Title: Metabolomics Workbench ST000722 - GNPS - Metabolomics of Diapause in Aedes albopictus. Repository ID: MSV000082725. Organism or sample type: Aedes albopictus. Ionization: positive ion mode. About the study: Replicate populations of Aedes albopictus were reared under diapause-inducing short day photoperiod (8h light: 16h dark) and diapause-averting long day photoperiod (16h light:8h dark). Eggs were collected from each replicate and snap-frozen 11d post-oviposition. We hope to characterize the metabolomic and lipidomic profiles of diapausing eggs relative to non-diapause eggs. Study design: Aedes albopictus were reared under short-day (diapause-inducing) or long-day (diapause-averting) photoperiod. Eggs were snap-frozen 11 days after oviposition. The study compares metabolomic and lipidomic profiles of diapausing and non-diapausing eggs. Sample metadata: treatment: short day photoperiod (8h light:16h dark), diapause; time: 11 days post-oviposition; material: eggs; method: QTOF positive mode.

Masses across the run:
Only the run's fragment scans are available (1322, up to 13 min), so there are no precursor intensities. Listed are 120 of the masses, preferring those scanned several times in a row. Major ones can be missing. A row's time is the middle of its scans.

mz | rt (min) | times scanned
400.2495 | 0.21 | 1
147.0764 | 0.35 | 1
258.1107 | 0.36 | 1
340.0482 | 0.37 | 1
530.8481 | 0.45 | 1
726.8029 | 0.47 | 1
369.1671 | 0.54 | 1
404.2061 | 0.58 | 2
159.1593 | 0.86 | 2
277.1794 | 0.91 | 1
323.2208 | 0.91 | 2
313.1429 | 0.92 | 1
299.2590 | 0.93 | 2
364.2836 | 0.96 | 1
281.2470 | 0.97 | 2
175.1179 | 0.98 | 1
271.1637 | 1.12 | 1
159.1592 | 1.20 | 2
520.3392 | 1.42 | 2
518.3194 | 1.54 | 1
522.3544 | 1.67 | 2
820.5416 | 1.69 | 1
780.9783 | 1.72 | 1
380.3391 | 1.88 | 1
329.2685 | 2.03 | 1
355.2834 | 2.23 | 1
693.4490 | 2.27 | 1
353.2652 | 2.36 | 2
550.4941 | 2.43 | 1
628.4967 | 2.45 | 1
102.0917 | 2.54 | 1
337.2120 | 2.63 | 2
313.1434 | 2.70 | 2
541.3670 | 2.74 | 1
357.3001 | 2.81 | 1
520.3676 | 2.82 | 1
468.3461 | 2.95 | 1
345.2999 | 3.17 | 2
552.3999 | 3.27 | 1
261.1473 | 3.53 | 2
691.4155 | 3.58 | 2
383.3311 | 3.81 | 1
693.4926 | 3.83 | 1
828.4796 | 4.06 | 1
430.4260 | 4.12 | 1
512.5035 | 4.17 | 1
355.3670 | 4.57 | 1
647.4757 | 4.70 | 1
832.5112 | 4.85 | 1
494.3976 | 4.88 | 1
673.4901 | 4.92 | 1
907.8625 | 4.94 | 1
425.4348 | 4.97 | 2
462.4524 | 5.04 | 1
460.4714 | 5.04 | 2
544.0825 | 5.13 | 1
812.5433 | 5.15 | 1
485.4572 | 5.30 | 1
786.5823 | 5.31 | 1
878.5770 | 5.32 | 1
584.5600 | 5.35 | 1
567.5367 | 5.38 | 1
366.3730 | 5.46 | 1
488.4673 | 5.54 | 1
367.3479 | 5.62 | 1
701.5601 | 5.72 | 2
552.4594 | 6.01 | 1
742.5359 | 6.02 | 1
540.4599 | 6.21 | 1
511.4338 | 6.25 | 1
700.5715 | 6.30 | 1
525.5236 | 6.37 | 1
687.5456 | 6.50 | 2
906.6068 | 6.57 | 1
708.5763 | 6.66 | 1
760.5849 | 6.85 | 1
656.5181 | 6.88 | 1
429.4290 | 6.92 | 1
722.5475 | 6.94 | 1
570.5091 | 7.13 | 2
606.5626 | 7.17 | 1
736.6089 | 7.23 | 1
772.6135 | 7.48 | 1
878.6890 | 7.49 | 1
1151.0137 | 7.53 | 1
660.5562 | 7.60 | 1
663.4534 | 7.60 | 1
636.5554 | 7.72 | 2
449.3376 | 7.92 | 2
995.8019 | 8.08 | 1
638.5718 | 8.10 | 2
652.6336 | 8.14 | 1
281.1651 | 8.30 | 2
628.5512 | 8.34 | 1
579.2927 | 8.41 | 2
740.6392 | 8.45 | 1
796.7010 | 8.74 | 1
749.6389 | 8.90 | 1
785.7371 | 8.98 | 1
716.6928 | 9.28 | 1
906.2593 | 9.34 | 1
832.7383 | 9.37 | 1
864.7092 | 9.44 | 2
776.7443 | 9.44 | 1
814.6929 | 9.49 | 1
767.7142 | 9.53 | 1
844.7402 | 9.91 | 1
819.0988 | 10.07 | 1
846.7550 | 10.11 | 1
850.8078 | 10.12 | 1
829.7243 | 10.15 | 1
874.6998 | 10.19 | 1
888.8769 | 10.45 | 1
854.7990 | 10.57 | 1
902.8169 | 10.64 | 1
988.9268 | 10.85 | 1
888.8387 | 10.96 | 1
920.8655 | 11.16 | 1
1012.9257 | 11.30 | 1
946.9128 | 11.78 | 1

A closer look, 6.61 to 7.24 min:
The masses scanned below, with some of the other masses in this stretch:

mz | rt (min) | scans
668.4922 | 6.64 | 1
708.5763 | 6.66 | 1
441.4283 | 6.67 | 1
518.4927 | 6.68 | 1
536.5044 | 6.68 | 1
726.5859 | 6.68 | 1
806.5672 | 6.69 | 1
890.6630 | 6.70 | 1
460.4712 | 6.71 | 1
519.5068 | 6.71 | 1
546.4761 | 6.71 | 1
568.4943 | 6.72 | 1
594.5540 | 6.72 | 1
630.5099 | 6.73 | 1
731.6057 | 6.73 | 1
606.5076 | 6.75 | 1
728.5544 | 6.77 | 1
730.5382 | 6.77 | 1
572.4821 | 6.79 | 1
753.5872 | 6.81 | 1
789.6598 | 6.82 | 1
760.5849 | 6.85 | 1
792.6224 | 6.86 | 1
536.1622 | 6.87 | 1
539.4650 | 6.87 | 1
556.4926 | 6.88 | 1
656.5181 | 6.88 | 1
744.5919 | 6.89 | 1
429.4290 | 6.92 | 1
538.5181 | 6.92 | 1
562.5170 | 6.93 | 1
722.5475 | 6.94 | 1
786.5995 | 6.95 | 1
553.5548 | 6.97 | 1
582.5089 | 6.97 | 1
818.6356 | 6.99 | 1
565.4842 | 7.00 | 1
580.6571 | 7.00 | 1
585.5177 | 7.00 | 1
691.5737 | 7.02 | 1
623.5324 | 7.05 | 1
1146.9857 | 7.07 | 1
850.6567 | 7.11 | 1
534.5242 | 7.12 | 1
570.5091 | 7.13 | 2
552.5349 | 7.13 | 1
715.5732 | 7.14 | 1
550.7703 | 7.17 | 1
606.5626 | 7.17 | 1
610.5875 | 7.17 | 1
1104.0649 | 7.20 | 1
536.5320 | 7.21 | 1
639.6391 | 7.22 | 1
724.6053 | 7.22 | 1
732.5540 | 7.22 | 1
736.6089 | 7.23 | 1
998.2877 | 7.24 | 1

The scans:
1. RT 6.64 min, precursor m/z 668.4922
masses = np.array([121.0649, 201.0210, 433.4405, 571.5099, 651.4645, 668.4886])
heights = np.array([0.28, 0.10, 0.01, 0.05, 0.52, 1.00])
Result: Tentative formulas, best first: C38H70NO6S+, score 0.23. Mass differences fit NH3 to 651.4645. By mass alone: 121.0649 C8H9O+.

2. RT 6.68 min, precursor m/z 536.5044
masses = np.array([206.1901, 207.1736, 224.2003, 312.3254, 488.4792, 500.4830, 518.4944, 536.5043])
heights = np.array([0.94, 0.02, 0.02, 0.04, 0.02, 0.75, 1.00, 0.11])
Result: Likely the lipid Cer 34:2;O2 (C34H65NO3, [M+H]+).

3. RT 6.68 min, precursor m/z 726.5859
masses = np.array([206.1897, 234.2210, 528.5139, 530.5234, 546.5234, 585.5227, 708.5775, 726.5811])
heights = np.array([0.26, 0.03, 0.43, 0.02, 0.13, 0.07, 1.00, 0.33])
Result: Best ion formula, uncertain: C42H80NO8+. This ion alone may not settle the call.

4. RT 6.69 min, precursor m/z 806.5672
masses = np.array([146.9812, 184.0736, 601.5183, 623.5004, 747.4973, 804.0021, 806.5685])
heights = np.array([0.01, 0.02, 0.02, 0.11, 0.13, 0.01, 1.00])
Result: Ion formula C44H82NNaO8P+; adduct and structure open. Class: Glycerophospholipids.

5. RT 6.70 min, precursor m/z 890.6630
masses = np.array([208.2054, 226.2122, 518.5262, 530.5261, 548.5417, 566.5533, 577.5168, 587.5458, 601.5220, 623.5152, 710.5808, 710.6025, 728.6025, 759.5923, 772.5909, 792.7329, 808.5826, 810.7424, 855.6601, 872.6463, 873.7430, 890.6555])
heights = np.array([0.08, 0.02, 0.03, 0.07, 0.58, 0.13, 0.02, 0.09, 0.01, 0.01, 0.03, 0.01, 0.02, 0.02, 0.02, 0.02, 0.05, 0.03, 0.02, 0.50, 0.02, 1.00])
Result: Ion C48H92NO13+, likely [M+H]+ of C48H91NO13; structure open. Class: Sphingolipids.

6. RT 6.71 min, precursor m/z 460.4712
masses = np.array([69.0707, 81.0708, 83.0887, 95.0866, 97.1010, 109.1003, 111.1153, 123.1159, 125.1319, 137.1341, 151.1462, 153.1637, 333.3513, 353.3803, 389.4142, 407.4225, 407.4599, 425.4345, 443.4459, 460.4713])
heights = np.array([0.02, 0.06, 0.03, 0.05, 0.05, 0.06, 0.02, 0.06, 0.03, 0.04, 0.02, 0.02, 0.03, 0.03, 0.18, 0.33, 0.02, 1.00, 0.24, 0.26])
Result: Ion C28H62NO3+, likely [M+NH4]+ of C28H58O3; structure open. Class: Fatty Acyls.
Structure candidates for C28H58O3 [M+NH4]+, most likely first:
  OCCCCCCCCCCCCCCCCCCCCCCCCCCC(O)CO (in silico), p=0.09
  octacosane-1,3,27-triol, CC(O)CCCCCCCCCCCCCCCCCCCCCCCC(O)CCO, p=0.09
  not listed, p=0.82

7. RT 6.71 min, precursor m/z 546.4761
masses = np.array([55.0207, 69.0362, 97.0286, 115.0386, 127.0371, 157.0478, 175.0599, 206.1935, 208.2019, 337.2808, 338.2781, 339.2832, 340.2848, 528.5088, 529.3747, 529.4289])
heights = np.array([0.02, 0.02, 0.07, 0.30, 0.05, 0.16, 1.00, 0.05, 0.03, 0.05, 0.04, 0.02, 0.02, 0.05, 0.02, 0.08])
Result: By mass alone: 115.0386 C5H7O3+, 97.0286 C5H5O2+.

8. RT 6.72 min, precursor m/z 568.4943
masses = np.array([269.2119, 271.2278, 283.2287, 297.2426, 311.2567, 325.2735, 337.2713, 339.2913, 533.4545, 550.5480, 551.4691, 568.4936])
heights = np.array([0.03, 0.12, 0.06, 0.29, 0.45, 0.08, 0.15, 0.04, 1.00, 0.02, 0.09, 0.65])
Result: [M+NH4]+ of DG 31:2, C34H62O5 (rule-based lipid annotation).

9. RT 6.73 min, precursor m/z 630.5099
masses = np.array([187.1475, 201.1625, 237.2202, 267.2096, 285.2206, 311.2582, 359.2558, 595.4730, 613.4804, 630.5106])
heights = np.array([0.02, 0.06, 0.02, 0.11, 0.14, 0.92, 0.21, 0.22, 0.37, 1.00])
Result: Fragments are those of a diacylglycerol. Mass fits DG 16:1_20:5, C39H64O5, as [M+NH4]+. Double-bond positions are not determined.

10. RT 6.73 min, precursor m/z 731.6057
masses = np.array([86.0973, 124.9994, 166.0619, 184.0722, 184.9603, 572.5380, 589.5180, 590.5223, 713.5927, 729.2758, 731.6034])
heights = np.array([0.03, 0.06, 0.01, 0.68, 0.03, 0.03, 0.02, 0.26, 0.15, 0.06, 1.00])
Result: [M+H]+ of SM 36:1;O2, C41H83N2O6P (rule-based lipid annotation).

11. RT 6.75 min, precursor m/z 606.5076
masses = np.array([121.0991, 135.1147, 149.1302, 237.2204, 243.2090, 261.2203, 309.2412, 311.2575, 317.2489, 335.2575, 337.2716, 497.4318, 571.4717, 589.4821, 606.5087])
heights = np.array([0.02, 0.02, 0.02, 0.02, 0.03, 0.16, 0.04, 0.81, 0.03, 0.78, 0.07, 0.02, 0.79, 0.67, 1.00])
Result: DG 16:1_18:3, C37H64O5, [M+NH4]+; diacylglycerol by its class-specific fragments. Chain lengths come from the fragments; sn-positions and double-bond positions are open.

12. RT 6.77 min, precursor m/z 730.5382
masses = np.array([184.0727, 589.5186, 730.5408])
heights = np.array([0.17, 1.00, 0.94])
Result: Ion formula C40H77NO8P+; adduct and structure open. Class: Glycerophospholipids.

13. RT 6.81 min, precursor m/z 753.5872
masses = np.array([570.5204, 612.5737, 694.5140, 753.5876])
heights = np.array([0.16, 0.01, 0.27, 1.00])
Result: Elutes with scan 10, and together they fit one molecule, C41H83N2O6P, as [M+H]+ there and [M+Na]+ here. Likely the lipid SM 36:1;O2 (C41H83N2O6P, [M+Na]+).

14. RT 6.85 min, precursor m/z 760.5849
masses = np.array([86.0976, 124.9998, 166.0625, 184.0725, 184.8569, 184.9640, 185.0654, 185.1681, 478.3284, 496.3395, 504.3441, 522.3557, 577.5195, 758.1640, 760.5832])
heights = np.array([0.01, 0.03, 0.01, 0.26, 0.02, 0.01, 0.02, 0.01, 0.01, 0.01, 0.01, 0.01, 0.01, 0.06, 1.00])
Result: Level 3: PC 34:1 | C42H82NO8P | [M+H]+.

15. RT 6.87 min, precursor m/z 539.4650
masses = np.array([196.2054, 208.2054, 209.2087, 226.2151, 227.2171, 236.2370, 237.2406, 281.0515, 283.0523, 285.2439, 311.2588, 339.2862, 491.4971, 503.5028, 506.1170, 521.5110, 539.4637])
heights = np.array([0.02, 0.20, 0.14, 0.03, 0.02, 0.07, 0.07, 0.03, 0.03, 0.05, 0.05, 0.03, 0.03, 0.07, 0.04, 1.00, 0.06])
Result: Best ion formula, uncertain: C33H63O5+. This ion alone may not settle the call. Some main peaks are unassigned, so the spectrum may be mixed.

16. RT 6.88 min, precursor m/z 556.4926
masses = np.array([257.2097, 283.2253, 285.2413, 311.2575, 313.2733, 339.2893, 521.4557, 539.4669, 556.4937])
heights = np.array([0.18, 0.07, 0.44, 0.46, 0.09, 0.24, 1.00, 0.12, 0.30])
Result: Fragments are those of a diacylglycerol. Mass fits DG 30:1, C33H62O5, as [M+NH4]+.

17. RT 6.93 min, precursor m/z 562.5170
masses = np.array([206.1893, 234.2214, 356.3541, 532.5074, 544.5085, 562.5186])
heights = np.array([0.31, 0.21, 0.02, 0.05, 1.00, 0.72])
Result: Tentatively the lipid Cer 36:3;O2 (C36H67NO3, [M+H]+).

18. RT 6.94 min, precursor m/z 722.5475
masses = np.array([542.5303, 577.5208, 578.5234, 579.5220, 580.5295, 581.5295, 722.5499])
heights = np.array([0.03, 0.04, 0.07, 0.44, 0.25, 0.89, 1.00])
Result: Tentative formulas, best first: C42H77NO6P+, score 0.48. Mass differences fit C2H8NO4P to 581.5295.

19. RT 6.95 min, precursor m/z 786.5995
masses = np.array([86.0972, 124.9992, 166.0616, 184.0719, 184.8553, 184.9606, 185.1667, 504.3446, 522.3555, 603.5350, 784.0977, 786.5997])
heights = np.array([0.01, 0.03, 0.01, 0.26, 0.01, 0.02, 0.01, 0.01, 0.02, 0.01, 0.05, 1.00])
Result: Lipid: PC 36:2 (C44H84NO8P, [M+H]+). Sum composition; the individual chains are not resolved.

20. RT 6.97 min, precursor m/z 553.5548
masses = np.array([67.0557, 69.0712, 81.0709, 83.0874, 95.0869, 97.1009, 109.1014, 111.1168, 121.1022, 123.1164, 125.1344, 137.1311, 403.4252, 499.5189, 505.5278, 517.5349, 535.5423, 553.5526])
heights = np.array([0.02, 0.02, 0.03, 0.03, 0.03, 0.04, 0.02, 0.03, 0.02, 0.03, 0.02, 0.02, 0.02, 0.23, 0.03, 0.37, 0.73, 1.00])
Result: Ion C36H73O3+, likely [M+H]+ of C36H72O3; structure open.

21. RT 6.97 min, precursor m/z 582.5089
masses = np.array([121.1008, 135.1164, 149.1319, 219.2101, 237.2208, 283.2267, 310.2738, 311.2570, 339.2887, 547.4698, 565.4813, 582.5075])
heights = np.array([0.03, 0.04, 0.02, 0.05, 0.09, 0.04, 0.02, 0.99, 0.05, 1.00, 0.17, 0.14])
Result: Fragments are those of a diacylglycerol. Mass fits DG 16:1_16:1, C35H64O5, as [M+NH4]+. Double-bond positions are not determined.

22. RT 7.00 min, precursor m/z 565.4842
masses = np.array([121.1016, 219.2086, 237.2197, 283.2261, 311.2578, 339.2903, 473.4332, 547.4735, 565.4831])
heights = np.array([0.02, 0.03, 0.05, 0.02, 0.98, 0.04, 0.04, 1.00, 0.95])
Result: Comes out with scan 21, and the two masses fit one molecule, C35H64O5, as [M+NH4]+ there and [M+H]+ here. The ion is then C35H65O5+.

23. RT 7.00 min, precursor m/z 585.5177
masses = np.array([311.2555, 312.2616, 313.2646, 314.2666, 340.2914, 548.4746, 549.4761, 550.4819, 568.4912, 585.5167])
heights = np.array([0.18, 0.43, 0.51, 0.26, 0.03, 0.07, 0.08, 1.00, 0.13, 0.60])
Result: Mass differences fit NH3 to 568.4912, H2O + NH3 to 550.4819.

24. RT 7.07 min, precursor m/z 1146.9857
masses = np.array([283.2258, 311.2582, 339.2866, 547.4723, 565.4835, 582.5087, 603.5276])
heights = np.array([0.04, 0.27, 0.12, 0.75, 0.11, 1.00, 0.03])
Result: Ion formula C70H132NO10+; adduct and structure open. This ion alone may not settle the call. Some main peaks are unassigned, so the spectrum may be mixed.

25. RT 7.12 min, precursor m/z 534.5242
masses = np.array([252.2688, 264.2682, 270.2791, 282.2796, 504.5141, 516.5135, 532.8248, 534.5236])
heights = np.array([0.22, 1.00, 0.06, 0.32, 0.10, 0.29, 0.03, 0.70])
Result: Ion formula C35H68NO2+; adduct and structure open. Class: Sphingolipids.

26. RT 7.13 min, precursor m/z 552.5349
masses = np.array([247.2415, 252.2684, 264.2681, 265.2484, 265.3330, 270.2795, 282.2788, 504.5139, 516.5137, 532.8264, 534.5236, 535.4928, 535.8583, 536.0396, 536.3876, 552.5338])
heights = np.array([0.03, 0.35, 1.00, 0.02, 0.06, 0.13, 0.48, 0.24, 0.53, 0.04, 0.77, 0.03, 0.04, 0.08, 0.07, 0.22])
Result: Cer 18:1;O2/17:0, C35H69NO3, [M+H]+; ceramide by its class-specific fragments.

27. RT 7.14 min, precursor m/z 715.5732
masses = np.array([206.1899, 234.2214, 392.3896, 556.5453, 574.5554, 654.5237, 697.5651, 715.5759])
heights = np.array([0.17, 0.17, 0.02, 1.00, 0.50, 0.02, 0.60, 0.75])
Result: Ion C40H80N2O6P+, likely [M+H]+ of C40H79N2O6P; structure open. Class: Organic phosphoric acids and derivatives.

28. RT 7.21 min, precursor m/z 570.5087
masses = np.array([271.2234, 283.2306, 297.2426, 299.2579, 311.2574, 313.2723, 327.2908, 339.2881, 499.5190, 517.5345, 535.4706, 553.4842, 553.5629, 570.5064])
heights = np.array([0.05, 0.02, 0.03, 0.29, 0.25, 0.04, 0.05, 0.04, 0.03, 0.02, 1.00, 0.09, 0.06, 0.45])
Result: Lipid: DG 15:0_16:1 (C34H64O5, [M+NH4]+). Chain lengths come from the fragments; sn-positions and double-bond positions are open.

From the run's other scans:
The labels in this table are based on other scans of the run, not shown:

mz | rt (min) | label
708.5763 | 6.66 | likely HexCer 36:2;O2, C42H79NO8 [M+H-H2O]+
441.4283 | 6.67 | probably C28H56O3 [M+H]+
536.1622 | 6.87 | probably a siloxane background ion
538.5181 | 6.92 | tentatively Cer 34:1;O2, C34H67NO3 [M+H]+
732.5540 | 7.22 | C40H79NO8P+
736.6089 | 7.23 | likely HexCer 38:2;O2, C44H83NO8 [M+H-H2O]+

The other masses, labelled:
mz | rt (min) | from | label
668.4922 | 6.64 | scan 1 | unknown
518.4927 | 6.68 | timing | probably [M+H-H2O]+ of the molecule that gives 536.5044 (likely Cer 34:2;O2)
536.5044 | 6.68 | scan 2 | likely Cer 34:2;O2, C34H65NO3 [M+H]+
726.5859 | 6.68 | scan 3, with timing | probably [M+H]+ of the molecule that gives 708.5763 (likely HexCer 36:2;O2)
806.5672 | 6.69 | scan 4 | C44H82NNaO8P+
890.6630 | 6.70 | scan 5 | probably C48H91NO13 [M+H]+
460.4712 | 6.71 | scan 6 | probably C28H58O3 [M+NH4]+
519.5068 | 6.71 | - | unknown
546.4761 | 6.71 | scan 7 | unknown
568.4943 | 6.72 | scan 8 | DG 31:2, C34H62O5 [M+NH4]+
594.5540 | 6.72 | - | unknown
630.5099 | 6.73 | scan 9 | DG 16:1_20:5, C39H64O5 [M+NH4]+
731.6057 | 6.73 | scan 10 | SM 36:1;O2, C41H83N2O6P [M+H]+
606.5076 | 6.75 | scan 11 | DG 16:1_18:3, C37H64O5 [M+NH4]+
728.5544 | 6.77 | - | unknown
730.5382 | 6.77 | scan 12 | C40H77NO8P+
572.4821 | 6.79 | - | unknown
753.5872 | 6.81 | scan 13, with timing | probably [M+Na]+ of the molecule that gives 731.6057 (SM 36:1;O2)
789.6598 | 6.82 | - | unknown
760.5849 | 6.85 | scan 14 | PC 34:1, C42H82NO8P [M+H]+
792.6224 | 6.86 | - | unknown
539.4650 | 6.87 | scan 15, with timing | probably [M+H]+ of the molecule that gives 556.4926 (DG 30:1)
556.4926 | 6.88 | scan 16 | DG 30:1, C33H62O5 [M+NH4]+
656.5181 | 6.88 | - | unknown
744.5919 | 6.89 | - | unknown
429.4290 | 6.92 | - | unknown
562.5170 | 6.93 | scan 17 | tentatively Cer 36:3;O2, C36H67NO3 [M+H]+
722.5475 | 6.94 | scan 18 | unknown
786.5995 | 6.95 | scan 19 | PC 36:2, C44H84NO8P [M+H]+
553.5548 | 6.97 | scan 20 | probably C36H72O3 [M+H]+
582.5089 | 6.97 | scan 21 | DG 16:1_16:1, C35H64O5 [M+NH4]+
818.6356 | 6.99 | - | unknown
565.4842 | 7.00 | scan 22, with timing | probably [M+H]+ of the molecule that gives 582.5089 (DG 16:1_16:1)
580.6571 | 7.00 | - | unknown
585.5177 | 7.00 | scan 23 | unknown
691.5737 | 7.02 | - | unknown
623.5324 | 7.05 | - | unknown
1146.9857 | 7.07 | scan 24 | probably C70H132NO10+ (the spectrum may be mixed)
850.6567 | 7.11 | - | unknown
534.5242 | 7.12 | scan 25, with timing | probably [M+H-H2O]+ of the molecule that gives 552.5349 (Cer 18:1;O2/17:0)
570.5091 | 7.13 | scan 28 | DG 15:0_16:1, C34H64O5 [M+NH4]+
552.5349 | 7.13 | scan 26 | Cer 18:1;O2/17:0, C35H69NO3 [M+H]+
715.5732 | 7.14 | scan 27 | probably C40H79N2O6P [M+H]+
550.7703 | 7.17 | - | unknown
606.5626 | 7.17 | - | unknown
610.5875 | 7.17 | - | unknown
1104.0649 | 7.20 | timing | probably [2M+H]+ of the molecule that gives 552.5349 (Cer 18:1;O2/17:0)
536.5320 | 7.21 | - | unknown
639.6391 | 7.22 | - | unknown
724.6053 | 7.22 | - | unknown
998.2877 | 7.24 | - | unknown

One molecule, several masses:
- At 6.66 min, 2 masses probably come from one molecule, likely HexCer 36:2;O2 (C42H79NO8): 708.5763 [M+H-H2O]+ and 726.5859 [M+H]+.
- At 6.68 min, 2 masses probably come from one molecule, likely Cer 34:2;O2 (C34H65NO3): 536.5044 [M+H]+ and 518.4927 [M+H-H2O]+.
- At 6.73 min, 2 masses probably come from one molecule, SM 36:1;O2 (C41H83N2O6P): 731.6057 [M+H]+ and 753.5872 [M+Na]+.
- At 6.88 min, 2 masses probably come from one molecule, DG 30:1 (C33H62O5): 556.4926 [M+NH4]+ and 539.4650 [M+H]+.
- At 6.97 min, 2 masses probably come from one molecule, DG 16:1_16:1 (C35H64O5): 582.5089 [M+NH4]+ and 565.4842 [M+H]+.
- At 7.13 min, 3 masses probably come from one molecule, Cer 18:1;O2/17:0 (C35H69NO3): 552.5349 [M+H]+, 534.5242 [M+H-H2O]+ and 1104.0649 [2M+H]+.